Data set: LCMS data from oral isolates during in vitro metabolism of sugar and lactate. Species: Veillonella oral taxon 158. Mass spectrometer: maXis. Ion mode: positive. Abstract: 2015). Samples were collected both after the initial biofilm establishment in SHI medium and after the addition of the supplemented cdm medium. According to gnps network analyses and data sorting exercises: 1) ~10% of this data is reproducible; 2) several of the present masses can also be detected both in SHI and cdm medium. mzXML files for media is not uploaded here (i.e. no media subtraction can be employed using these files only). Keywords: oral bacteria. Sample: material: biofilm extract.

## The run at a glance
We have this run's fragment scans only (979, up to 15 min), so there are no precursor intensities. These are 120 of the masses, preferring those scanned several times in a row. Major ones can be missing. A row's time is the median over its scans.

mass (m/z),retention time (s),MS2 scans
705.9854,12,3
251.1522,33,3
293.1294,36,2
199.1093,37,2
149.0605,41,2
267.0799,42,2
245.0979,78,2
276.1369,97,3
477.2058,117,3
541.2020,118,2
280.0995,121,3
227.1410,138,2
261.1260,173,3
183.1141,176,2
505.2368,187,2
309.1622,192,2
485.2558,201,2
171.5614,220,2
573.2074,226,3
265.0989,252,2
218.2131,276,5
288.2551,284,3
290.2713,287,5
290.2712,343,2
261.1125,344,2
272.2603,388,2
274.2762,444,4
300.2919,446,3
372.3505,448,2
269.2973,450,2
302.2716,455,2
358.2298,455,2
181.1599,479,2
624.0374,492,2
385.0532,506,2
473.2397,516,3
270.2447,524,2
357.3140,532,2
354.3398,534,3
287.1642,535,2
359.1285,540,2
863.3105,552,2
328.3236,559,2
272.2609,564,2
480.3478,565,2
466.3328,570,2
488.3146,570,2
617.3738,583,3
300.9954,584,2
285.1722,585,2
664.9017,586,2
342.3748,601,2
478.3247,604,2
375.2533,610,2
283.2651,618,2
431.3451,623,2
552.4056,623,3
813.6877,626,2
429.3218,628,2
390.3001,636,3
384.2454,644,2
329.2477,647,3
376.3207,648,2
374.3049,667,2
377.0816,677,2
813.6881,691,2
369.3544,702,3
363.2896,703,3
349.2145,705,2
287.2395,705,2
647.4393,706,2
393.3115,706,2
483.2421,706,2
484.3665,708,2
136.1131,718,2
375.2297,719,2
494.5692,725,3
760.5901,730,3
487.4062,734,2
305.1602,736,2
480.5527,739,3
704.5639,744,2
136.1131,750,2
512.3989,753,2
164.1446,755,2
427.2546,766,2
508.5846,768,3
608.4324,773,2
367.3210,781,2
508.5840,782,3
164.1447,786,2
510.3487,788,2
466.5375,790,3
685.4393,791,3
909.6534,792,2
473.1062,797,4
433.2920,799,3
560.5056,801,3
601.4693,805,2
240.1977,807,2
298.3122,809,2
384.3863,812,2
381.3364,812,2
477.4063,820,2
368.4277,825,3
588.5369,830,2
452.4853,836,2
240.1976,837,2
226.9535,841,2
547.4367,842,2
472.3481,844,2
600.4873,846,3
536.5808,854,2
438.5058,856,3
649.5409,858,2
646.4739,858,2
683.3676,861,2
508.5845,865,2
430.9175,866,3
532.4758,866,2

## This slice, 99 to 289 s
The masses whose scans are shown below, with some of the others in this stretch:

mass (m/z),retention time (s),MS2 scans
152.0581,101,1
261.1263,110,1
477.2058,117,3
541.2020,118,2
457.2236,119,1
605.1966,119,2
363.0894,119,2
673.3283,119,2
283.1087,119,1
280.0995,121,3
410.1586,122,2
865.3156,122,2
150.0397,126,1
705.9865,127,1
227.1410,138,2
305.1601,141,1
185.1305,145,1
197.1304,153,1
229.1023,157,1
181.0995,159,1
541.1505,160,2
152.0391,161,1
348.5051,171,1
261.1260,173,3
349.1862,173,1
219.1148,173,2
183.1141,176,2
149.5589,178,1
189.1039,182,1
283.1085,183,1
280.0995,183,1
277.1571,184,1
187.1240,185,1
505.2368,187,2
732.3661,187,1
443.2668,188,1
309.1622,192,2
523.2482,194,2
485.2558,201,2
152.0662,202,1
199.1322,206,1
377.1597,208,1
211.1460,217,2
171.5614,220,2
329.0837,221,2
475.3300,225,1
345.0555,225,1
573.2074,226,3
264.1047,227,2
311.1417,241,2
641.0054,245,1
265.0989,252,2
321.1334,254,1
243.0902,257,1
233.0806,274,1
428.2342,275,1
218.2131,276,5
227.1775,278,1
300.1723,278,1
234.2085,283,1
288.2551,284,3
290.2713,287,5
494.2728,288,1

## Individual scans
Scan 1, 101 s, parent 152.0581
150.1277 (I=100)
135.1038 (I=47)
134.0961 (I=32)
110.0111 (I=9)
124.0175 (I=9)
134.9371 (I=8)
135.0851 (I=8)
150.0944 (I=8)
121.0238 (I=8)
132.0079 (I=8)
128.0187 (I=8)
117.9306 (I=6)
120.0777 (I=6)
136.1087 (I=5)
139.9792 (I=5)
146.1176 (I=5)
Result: Ion formula C5H6N5O+; adduct and structure open. Some main peaks are unassigned, so the spectrum may be mixed.

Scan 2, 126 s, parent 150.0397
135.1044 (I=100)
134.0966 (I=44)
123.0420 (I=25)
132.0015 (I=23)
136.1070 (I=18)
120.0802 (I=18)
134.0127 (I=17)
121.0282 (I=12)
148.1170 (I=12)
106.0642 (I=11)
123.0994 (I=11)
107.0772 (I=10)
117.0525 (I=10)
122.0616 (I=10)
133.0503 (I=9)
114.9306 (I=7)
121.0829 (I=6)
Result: Unknown.

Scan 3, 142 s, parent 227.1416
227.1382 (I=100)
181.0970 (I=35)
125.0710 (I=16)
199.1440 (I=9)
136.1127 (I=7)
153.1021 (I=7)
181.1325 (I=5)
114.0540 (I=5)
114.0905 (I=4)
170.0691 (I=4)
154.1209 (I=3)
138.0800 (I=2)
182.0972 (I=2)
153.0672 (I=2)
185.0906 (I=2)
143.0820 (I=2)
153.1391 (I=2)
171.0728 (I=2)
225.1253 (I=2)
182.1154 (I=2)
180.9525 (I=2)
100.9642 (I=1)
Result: C11H19N2O3+; most likely C11H18N2O3 as [M+H]+. No structure assigned. Confidence 0.91.
Peak formulas, by exact mass: 227.1382 = precursor; 199.1440 = C10H19N2O2+ loss of CO; 185.0906 = C8H13N2O3+ loss of C3H6; 182.1154 = C10H16NO2+ loss of CH3NO; 181.1325 = C10H17N2O+ loss of CH2O2; 181.0970 = C9H13N2O2+ loss of C2H6O; 154.1209 = C9H16NO+ loss of C2H3NO2; 153.1391 = C9H17N2+ loss of C2H2O3; 153.1021 = C8H13N2O+ loss of C3H6O2; 153.0672 = C7H9N2O2+ loss of C4H10O; 143.0820 = C6H11N2O2+ loss of C5H8O; 136.1127 = C9H14N+ loss of C2H5NO3; 125.0710 = C6H9N2O+; 114.0905 = C6H12NO+; 114.0540 = C5H8NO2+

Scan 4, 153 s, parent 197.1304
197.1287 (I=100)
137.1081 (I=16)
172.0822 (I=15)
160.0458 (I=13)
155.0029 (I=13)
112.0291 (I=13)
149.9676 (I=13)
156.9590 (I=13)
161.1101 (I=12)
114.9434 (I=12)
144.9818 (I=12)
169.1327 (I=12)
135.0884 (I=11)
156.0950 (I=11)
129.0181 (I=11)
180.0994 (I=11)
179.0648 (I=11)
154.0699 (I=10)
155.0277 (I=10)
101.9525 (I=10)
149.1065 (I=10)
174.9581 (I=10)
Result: Ion formula probably C10H17N2O2+. May be an in-source fragment. Some main peaks are unassigned, so the spectrum may be mixed.

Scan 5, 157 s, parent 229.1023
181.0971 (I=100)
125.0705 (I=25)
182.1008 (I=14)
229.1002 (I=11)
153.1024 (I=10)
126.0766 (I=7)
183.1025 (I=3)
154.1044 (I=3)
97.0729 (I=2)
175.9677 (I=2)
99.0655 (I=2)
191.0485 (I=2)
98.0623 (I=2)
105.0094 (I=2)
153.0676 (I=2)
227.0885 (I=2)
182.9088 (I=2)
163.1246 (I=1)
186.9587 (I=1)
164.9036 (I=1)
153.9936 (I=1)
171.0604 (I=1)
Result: Tentatively cyclo(methionylpropyl), CSCCC1NC(=O)C2CCCN2C1=O or a related isomer (C10H16N2O2S, [M+H]+). Confidence 0.57.
Peak formulas, by exact mass: 229.1002 = precursor; 181.0971 = C9H13N2O2+ loss of CH4S; 153.1024 = C8H13N2O+ loss of C2H4OS; 125.0705 = C6H9N2O+

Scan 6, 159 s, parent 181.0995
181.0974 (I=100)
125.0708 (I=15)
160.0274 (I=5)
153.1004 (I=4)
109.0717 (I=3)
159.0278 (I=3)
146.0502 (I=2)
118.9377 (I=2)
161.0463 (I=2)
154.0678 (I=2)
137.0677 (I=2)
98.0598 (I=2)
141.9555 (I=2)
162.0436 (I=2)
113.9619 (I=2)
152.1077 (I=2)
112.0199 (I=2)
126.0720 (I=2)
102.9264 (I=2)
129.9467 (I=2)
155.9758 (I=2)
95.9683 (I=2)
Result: Ion formula probably C9H13N2O2+. A better scan would help confirm this.

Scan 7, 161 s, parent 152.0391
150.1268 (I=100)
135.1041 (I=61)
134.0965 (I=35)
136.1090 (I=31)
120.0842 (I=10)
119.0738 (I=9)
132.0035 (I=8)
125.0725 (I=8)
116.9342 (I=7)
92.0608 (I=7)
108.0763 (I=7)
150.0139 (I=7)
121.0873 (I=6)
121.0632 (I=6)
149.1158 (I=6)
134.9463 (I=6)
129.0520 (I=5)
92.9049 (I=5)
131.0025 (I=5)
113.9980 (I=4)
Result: Unassigned.

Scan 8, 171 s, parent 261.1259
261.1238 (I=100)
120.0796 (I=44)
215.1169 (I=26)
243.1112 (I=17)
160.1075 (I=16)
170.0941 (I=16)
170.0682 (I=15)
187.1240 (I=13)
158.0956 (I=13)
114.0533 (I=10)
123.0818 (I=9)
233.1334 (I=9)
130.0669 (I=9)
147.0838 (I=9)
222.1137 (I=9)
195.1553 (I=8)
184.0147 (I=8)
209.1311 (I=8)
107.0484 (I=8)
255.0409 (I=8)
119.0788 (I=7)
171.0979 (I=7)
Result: Ion formula probably C14H17N2O3+. Confidence 0.82.
Peak formulas, by exact mass: 261.1238 = precursor; 243.1112 = C14H15N2O2+ loss of H2O; 222.1137 = C12H16NO3+ loss of C2HN; 215.1169 = C13H15N2O+ loss of CH2O2; 187.1240 = C12H15N2+ loss of C2H2O3; 158.0956 = C11H12N+; 123.0818 = C8H11O+; 120.0796 = C8H10N+; 114.0533 = C5H8NO2+; 107.0484 = C7H7O+

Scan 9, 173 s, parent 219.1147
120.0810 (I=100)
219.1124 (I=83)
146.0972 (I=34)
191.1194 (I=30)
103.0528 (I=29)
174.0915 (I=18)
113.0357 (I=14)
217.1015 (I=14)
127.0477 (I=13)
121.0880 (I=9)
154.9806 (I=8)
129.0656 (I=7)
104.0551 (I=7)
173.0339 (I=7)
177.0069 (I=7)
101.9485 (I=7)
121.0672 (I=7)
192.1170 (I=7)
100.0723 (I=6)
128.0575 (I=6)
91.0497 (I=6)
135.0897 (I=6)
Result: Ion formula probably C12H15N2O2+. Confidence 0.63.
Peak formulas, by exact mass: 219.1124 = precursor; 191.1194 = C11H15N2O+ loss of CO; 174.0915 = C11H12NO+ loss of CH3NO; 146.0972 = C10H12N+ loss of C2H3NO2; 135.0897 = C8H11N2+ loss of C4H4O2; 129.0656 = C5H9N2O2+ loss of C7H6; 120.0810 = C8H10N+ loss of C4H5NO2; 113.0357 = C4H5N2O2+; 103.0528 = C8H7+; 91.0497 = C2H7N2O2+

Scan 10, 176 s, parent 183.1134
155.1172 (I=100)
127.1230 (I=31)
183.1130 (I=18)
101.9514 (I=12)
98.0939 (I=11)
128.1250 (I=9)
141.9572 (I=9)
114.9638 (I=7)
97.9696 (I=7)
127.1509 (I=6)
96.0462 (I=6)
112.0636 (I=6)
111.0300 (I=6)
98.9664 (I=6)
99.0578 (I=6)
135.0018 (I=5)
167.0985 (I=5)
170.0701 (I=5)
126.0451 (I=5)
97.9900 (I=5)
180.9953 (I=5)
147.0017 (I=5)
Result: Ion formula probably C9H15N2O2+. Confidence 0.60.
Possible structures for C9H14N2O2 [M+H]+ (probability): 1-(2-ethylcyclopropyl)piperazine-2,5-dione, CCC1CC1N1CC(=O)NCC1=O 15%; CN1CC(=O)N2CCCCC2C1=O 4%; Cyclo(dehydroala-Leu), C=C1NC(=O)C(CC(C)C)NC1=O 4%; other 77%
Peak formulas, by exact mass: 183.1130 = precursor; 155.1172 = C8H15N2O+ loss of CO; 127.1230 = C7H15N2+ loss of C2O2

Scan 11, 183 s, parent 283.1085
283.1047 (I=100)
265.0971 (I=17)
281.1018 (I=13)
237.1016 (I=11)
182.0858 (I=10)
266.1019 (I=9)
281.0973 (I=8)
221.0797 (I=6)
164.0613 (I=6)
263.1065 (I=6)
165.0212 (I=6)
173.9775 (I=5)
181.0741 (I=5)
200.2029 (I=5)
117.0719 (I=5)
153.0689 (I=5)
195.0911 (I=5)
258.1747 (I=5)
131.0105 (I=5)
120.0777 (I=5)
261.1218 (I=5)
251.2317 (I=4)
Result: Ion formula C14H16N2NaO3+; adduct and structure open. Another ion of the same compound would help confirm this.

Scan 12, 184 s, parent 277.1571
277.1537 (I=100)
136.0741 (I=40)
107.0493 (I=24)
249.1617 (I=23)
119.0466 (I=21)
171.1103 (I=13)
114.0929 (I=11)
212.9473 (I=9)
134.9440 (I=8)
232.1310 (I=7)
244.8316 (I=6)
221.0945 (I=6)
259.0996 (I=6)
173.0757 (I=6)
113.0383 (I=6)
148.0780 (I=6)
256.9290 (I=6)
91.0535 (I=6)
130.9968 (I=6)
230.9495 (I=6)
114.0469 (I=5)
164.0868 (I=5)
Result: C15H21N2O3+; most likely C15H20N2O3 as [M+H]+. No structure assigned.

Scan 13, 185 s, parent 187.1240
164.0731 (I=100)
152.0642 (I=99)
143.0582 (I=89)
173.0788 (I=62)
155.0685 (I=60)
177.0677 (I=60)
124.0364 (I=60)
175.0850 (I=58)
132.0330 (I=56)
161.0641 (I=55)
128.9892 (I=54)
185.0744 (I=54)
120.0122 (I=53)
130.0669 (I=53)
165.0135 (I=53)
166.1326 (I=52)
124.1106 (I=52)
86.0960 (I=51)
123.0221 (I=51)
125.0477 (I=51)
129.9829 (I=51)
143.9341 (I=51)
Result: Ion formula probably C12H15N2+. May be an in-source fragment. Some main peaks are unassigned, so the spectrum may be mixed.

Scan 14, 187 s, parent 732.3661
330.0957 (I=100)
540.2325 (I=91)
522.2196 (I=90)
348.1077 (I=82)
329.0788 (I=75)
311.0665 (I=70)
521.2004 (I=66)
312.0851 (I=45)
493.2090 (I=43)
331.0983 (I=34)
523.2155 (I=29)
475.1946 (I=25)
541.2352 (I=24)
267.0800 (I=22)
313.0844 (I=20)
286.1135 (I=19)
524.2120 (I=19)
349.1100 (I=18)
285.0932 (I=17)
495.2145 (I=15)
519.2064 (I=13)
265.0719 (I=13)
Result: Formula candidates: C38H54NO13+ 0.08.

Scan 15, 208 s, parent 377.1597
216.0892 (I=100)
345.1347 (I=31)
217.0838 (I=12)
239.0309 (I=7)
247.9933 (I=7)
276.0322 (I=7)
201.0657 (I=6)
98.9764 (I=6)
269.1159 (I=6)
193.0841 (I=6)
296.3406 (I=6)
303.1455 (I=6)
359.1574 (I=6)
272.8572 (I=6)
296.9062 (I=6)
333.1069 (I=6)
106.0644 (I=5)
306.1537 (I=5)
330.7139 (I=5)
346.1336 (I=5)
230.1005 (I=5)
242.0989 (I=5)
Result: [M+H]+ of C16H20N6O5; best candidate, uncertain: COC(=O)NC(CCc1c(C)nc2n(C)c3nc[nH]c3c(=O)n12)C(=O)OC. A better scan would help confirm this. Confidence 0.62.
Possible structures for C16H20N6O5 [M+H]+ (probability): COC(=O)NC(CCc1c(C)nc2n(C)c3nc[nH]c3c(=O)n12)C(=O)OC 62%; other 38%
Peak formulas, by exact mass: 306.1537 = C14H20N5O3+ loss of C2HNO2; 303.1455 = C15H19N4O3+ loss of CH2N2O2; 269.1159 = C13H13N6O+; 242.0989 = C11H16NO5+; 201.0657 = C11H9N2O2+; 106.0644 = C7H8N+

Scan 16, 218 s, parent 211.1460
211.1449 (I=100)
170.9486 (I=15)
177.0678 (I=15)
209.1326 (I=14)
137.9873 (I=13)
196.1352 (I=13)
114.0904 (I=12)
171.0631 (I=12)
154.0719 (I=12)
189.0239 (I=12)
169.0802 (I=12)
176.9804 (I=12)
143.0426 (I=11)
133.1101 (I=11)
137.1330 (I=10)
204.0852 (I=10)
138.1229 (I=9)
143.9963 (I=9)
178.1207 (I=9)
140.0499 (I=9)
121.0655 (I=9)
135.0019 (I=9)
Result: Ion formula probably C11H19N2O2+. A better scan would help confirm this.

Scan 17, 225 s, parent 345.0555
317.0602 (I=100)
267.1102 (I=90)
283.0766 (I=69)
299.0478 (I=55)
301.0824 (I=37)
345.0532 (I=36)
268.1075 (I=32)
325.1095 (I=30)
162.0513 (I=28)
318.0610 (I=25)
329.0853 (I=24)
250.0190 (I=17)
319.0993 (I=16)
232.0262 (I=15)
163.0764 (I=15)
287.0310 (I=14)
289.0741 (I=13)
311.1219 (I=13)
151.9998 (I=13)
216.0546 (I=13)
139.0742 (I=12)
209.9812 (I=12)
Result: Losses from the precursor: CO to 317.0602, CH2O2 to 299.0478.

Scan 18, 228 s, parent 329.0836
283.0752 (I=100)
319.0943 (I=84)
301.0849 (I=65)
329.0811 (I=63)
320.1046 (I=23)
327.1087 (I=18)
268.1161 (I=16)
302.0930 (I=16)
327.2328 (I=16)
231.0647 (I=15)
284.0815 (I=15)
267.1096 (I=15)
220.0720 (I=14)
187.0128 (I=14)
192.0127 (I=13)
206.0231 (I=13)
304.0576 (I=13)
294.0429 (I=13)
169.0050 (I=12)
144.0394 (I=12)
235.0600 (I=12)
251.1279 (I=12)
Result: Losses from the precursor: CO to 301.0849, H2O + NH3 to 294.0429, CH2O2 to 283.0752.

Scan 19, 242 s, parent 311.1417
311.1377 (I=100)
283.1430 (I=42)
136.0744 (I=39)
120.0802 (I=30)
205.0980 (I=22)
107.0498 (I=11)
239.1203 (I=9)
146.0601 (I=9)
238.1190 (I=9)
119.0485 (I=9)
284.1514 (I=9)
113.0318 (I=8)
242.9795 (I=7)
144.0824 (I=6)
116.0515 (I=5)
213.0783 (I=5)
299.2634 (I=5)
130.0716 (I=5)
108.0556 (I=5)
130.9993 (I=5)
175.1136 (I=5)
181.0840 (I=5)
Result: Ion formula probably C18H19N2O3+. Confidence 0.62.
Possible structures (probability): cyclo(L-Tyr-Phe), O=C1NC(Cc2ccc(O)cc2)C(=O)NC1Cc1ccccc1 as [M+H]+ 20%; Tyr-Phe, NC(Cc1ccc(O)cc1)C(=O)NC(Cc1ccccc1)C(=O)O as [M+H-H2O]+ 7%; other 73%
Peak formulas, by exact mass: 311.1377 = precursor; 283.1430 = C17H19N2O2+ loss of CO; 205.0980 = C11H13N2O2+; 181.0840 = C10H13O3+; 146.0601 = C9H8NO+; 136.0744 = C8H10NO+; 120.0802 = C8H10N+; 119.0485 = C8H7O+; 107.0498 = C7H7O+

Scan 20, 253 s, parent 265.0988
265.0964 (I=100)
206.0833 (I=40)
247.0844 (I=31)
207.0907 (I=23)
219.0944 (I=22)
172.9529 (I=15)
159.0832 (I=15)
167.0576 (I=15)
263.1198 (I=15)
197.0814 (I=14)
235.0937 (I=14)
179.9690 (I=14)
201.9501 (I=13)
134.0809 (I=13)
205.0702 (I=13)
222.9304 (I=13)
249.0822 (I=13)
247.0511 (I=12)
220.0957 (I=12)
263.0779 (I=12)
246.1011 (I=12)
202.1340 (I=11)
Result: Ion formula probably C16H13N2O2+.

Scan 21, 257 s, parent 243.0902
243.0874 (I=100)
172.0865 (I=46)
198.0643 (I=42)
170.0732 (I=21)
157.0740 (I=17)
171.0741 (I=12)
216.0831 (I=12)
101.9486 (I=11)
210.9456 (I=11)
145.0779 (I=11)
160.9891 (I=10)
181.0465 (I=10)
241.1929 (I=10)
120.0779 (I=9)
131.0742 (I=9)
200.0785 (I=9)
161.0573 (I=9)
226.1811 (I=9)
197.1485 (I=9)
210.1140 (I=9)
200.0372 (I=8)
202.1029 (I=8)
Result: [M+H]+ of C12H10N4O2; best candidate, uncertain: lumichrome, Cc1cc2nc3[nH]c(=O)[nH]c(=O)c3nc2cc1C.

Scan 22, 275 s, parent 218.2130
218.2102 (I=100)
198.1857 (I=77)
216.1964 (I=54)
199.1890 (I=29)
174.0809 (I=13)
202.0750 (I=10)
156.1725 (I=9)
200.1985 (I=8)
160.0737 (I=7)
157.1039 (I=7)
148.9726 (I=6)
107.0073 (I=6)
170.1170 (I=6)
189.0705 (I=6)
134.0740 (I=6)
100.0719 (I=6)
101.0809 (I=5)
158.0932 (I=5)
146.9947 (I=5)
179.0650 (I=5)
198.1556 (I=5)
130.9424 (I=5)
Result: Ion formula probably C12H28NO2+.

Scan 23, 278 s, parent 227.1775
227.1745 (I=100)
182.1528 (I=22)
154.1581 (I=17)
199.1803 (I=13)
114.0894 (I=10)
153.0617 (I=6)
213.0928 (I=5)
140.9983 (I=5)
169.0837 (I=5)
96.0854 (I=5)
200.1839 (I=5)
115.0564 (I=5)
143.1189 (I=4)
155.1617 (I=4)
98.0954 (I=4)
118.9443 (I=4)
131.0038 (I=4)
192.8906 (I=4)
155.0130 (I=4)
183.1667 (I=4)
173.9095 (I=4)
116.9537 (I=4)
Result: Ion formula C12H23N2O2+; adduct and structure open. A better scan would help confirm this.

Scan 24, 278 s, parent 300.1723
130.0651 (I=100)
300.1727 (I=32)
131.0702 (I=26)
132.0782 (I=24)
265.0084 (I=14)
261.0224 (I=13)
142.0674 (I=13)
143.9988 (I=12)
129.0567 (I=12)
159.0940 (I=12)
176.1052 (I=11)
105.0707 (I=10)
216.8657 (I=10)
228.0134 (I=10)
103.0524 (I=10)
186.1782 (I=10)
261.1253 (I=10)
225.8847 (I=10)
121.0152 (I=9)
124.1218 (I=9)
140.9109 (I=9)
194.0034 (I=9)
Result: Ion formula probably C17H22N3O2+. Confidence 0.58.
Peak formulas, by exact mass: 300.1727 = precursor; 176.1052 = C11H14NO+; 132.0782 = C4H10N3O2+; 130.0651 = C9H8N+; 105.0707 = C8H9+; 103.0524 = C8H7+

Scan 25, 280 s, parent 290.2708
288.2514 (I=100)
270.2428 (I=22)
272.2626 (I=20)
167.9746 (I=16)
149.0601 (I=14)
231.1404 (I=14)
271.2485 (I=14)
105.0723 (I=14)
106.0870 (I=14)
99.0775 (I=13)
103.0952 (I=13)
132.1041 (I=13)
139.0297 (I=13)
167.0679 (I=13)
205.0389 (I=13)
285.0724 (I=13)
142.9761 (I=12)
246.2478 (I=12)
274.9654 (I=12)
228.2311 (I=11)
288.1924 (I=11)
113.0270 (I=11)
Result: Ion formula probably C16H36NO3+. A better scan would help confirm this.

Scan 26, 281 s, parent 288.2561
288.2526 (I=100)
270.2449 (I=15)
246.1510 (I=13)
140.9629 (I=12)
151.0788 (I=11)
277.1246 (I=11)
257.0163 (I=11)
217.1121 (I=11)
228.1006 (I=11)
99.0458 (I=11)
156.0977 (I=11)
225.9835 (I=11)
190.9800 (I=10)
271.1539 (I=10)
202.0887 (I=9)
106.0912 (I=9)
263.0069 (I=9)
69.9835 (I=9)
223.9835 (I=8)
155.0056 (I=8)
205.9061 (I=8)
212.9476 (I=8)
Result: Ion formula probably C16H34NO3+. Some main peaks are unassigned, so the spectrum may be mixed.

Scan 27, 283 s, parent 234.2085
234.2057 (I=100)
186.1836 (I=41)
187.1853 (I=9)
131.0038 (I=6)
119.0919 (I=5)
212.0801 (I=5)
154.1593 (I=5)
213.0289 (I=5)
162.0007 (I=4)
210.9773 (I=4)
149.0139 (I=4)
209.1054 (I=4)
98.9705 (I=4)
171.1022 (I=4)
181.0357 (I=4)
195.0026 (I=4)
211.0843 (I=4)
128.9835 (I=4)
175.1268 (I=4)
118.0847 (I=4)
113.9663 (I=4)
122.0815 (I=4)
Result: Formula candidates: C12H28NO3+ 0.11.

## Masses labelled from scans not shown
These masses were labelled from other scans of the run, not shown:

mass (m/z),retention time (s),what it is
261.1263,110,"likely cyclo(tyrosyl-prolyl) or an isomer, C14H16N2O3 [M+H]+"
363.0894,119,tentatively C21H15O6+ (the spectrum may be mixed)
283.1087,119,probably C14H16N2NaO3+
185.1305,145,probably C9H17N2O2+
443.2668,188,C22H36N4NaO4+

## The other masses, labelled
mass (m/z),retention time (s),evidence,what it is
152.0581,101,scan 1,probably C5H6N5O+ (the spectrum may be mixed)
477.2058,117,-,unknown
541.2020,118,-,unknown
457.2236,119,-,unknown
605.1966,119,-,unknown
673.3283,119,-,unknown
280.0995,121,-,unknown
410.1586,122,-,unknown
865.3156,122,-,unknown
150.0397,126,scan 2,unknown
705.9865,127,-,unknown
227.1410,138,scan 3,probably C11H18N2O3 [M+H]+
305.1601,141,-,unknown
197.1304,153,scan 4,tentatively C10H17N2O2+ (the spectrum may be mixed)
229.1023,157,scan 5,"tentatively cyclo(methionylpropyl) or an isomer, C10H16N2O2S [M+H]+"
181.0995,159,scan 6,tentatively C9H13N2O2+
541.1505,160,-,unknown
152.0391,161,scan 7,unknown
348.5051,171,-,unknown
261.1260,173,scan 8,tentatively C14H17N2O3+
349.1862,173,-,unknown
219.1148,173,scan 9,tentatively C12H15N2O2+
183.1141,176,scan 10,tentatively C9H15N2O2+
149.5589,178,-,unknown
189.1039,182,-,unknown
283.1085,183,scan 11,probably C14H16N2NaO3+
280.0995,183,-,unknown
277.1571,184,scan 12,probably C15H20N2O3 [M+H]+
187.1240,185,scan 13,tentatively C12H15N2+ (the spectrum may be mixed)
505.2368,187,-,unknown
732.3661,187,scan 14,unknown
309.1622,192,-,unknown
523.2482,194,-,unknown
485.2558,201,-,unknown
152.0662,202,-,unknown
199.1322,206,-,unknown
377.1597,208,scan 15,"tentatively COC(=O)NC(CCc1c(C)nc2n(C)c3nc[nH]c3c(=O)n12)C(=O)OC, C16H20N6O5 [M+H]+"
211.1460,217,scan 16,tentatively C11H19N2O2+
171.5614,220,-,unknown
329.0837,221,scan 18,unknown
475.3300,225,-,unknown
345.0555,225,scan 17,unknown
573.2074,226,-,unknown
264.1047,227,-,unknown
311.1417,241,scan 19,tentatively C18H19N2O3+
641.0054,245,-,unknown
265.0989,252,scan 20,tentatively C16H13N2O2+
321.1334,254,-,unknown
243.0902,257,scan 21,"tentatively lumichrome, C12H10N4O2 [M+H]+"
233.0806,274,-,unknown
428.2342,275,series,"likely a PEG-type polymer or detergent, in a series with steps of C2H4O"
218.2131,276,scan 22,tentatively C12H28NO2+
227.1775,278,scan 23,probably C12H23N2O2+
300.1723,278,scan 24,tentatively C17H22N3O2+
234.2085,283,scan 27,unknown
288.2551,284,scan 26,tentatively C16H34NO3+ (the spectrum may be mixed)
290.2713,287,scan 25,tentatively C16H36NO3+
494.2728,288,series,"likely a PEG-type polymer or detergent, in a series with steps of C2H4O"